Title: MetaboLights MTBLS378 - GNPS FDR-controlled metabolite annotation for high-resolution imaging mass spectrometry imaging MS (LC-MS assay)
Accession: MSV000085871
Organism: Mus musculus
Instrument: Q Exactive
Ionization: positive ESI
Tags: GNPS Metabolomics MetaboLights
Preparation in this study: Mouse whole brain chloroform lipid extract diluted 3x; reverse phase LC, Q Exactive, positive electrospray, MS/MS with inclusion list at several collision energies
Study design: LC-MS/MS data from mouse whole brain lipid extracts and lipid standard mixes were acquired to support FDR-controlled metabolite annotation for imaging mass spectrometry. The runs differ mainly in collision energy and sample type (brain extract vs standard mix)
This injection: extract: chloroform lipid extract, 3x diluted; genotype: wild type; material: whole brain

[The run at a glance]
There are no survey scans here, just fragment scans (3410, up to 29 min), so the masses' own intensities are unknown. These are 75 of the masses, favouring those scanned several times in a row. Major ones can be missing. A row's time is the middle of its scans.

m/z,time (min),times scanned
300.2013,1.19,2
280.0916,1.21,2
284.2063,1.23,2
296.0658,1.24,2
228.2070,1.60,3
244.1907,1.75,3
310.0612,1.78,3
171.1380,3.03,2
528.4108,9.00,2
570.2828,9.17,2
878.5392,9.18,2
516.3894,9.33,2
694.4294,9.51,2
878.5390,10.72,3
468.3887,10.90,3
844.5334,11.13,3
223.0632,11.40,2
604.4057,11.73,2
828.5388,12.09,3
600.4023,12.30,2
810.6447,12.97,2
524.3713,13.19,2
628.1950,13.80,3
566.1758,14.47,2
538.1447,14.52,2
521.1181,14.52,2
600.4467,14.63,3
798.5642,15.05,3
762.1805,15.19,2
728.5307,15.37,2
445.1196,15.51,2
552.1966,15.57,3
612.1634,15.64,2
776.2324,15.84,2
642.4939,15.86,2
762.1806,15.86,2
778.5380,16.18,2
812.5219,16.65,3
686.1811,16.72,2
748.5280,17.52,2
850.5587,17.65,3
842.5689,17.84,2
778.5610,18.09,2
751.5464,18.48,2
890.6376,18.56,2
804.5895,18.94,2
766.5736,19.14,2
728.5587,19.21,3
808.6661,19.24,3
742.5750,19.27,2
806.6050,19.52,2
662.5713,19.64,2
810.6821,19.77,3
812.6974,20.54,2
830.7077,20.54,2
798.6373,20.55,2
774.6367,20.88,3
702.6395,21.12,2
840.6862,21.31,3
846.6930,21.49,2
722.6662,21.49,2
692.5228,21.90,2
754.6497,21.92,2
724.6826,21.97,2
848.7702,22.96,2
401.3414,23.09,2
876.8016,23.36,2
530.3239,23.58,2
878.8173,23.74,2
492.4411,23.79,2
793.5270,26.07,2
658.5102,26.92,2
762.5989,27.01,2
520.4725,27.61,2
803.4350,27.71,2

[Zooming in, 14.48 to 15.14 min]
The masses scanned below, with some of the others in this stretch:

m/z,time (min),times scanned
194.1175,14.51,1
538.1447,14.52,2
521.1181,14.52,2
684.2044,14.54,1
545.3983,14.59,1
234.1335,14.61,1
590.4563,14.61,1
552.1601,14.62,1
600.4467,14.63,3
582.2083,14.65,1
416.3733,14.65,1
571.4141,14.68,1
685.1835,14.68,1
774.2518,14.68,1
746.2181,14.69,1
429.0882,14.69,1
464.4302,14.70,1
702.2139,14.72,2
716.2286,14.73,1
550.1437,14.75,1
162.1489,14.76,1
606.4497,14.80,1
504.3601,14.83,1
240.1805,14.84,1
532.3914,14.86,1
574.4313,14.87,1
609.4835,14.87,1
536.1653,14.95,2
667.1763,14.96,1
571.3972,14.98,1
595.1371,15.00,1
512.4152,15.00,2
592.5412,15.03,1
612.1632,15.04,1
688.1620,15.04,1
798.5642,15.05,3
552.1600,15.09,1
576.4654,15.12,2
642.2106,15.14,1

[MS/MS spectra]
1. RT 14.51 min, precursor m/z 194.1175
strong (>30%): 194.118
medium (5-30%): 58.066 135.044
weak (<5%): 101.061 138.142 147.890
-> Likely formula C11H15NO2 ([M+H]+, ion C11H16NO2+). (p = 0.92).
Possible structures for C11H15NO2 [M+H]+ (probability):
- 1,3-Benzodioxolylbutanamine, CCC(N)Cc1ccc2c(c1)OCO2: 28%
- 3-[[ethyl(methyl)amino]methyl]benzoic acid, CCN(C)Cc1cccc(C(=O)O)c1: 4%
- CNC(C)Cc1cccc(C(=O)O)c1 (in silico): 4%
- something else: 64%
Fragment ions:
- 58.066 C3H8N+
- 101.061 C5H9O2+ (C6H7N lost)
- 135.044 C8H7O2+ (C3H9N lost)
- 194.118 precursor

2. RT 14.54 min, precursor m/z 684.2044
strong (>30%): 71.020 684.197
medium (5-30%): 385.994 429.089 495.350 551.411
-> Likely siloxane background ion. A better scan would help confirm this. (p = 0.93)

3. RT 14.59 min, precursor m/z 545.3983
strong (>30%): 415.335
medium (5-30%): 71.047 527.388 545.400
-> Likely formula C29H56N2O5S ([M+H]+, ion C29H57N2O5S+). A better scan would help confirm this. (p = 0.88).
Possible structures for C29H56N2O5S [M+H]+ (probability):
- CCCCCCCCCCCCCCCCCC(=O)SCCNC(=O)CCNC(=O)C(O)C(C)(C)CO (in silico): 14%
- something else: 86%
Fragment ions:
- 527.388 C29H55N2O4S+ (H2O lost)
- 545.400 precursor

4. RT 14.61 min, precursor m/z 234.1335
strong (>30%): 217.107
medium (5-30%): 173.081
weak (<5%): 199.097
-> Ion formula C10H20NO5+; adduct and structure open. (p = 1.00).
Fragment ions:
- 173.081 C8H13O4+ (C2H7NO lost)
- 217.107 C10H17O5+ (NH3 lost)

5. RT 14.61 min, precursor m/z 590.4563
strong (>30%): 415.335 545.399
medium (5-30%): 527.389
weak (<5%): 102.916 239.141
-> Losses from the precursor: C2H7N to 545.399. Ranked ion formulas (unconfirmed): C39H60NO3+, score 0.31.

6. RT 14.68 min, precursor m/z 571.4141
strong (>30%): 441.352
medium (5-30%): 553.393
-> Likely formula C31H58N2O5S ([M+H]+, ion C31H59N2O5S+). A better scan would help confirm this. (p = 0.76).
Possible structures for C31H58N2O5S [M+H]+ (probability):
- CCCCCCCCC=CCCCCCCCCCC(=O)SCCNC(=O)CCNC(=O)C(O)C(C)(C)CO (in silico): 11%
- something else: 89%

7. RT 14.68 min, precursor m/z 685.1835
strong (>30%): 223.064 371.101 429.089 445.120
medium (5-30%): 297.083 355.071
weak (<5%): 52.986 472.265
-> Likely siloxane background ion. (p = 0.95)

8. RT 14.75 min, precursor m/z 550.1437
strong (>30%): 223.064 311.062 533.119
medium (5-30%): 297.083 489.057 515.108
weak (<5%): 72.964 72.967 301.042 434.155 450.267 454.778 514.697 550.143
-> Likely siloxane background ion. A better scan would help confirm this. (p = 0.93)

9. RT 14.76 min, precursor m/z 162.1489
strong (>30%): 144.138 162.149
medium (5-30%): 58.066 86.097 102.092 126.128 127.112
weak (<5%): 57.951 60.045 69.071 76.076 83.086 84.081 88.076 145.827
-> Ion formula C8H20NO2+; adduct and structure open. (p = 0.99).
Fragment ions:
- 58.066 C3H8N+
- 76.076 C3H10NO+ (C5H10O lost)
- 83.086 C6H11+
- 86.097 C5H12N+ (C3H8O2 lost)
- 102.092 C5H12NO+ (C3H8O lost)
- 126.128 C8H16N+ (2 H2O lost)
- 127.112 C8H15O+ (H2O + NH3 lost)
- 144.138 C8H18NO+ (H2O lost)
- 162.149 precursor

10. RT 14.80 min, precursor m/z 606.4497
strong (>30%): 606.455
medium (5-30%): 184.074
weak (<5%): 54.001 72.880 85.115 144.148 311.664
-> Probably PC O-24:1, C32H64NO7P, as [M+H]+. (p = 0.82).
Fragment ions:
- 184.074 C5H15NO4P+
- 606.455 precursor

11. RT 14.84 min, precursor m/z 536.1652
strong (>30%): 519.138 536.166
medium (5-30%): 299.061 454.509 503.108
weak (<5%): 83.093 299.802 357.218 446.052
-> Likely siloxane background ion. A better scan would help confirm this. (p = 0.93)

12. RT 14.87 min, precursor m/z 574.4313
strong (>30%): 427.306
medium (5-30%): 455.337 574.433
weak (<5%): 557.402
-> Ion formula C31H60NO8+; adduct and structure open. (p = 0.93).
Fragment ions:
- 427.306 C24H43O6+
- 455.337 C26H47O6+
- 574.433 precursor

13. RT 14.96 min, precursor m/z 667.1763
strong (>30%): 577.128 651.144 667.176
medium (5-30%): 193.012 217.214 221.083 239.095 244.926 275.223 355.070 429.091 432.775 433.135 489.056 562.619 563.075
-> Likely siloxane background ion. A better scan would help confirm this. (p = 0.93)

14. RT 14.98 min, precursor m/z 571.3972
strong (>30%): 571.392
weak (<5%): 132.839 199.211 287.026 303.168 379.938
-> Best ion formula, uncertain: C33H56NaO6+. Another ion of the same compound would help confirm this.

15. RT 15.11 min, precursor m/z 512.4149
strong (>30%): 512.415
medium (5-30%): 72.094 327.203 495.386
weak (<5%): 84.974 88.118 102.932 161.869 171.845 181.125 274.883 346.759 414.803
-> Likely formula C26H54O8 ([M+NH4]+, ion C26H58NO8+). (p = 0.91). Likely class: Organooxygen compounds. A better scan would help confirm this.
Possible structures for C26H54O8 [M+NH4]+ (probability):
- Dodecylheptaglycol, CCCCCCCCCCCCOCCOCCOCCOCCOCCOCCOCCO: 16%
- CCCCCCCCCCC(C)OCCOCCOCCOCCOCCOCCOCCO (in silico): 6%
- CCCCCCCC(CCCC)OCCOCCOCCOCCOCCOCCOCCO: 5%
- something else: 73%
Fragment ions:
- 327.203 C14H31O8+
- 495.386 C26H55O8+ (NH3 lost)
- 512.415 precursor

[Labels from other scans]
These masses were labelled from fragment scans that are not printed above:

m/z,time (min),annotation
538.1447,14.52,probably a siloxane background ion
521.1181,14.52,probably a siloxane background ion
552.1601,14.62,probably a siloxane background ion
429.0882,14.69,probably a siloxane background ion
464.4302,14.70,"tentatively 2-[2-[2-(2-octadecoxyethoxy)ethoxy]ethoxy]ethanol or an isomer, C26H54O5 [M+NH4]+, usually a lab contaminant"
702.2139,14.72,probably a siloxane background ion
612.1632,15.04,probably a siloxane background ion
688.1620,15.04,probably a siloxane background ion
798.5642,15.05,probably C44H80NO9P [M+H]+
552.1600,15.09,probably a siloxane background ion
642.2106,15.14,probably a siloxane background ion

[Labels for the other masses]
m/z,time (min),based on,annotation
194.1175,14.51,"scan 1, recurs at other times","probably C11H15NO2 [M+H]+ (perhaps background, or a peak's tail)"
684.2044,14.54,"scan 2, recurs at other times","probably a siloxane background ion (perhaps background, or a peak's tail)"
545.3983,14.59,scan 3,probably C29H56N2O5S [M+H]+
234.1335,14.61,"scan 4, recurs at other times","C10H20NO5+ (perhaps background, or a peak's tail)"
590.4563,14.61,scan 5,not assigned
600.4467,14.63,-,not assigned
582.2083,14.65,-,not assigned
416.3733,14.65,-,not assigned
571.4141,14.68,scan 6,probably C31H58N2O5S [M+H]+
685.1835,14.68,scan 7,probably a siloxane background ion
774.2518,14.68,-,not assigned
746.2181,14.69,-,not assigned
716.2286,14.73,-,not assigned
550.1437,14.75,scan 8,probably a siloxane background ion
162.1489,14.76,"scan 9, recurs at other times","C8H20NO2+ (perhaps background, or a peak's tail)"
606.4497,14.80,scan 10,"likely PC O-24:1, C32H64NO7P [M+H]+"
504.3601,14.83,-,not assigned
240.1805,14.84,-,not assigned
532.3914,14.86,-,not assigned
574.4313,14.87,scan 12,C31H60NO8+
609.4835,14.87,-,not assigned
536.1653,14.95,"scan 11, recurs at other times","probably a siloxane background ion (perhaps background, or a peak's tail)"
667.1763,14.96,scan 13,probably a siloxane background ion
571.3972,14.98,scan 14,tentatively C33H56NaO6+
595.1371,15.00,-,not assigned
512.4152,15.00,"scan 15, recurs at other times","probably C26H54O8 [M+NH4]+ (perhaps background, or a peak's tail)"
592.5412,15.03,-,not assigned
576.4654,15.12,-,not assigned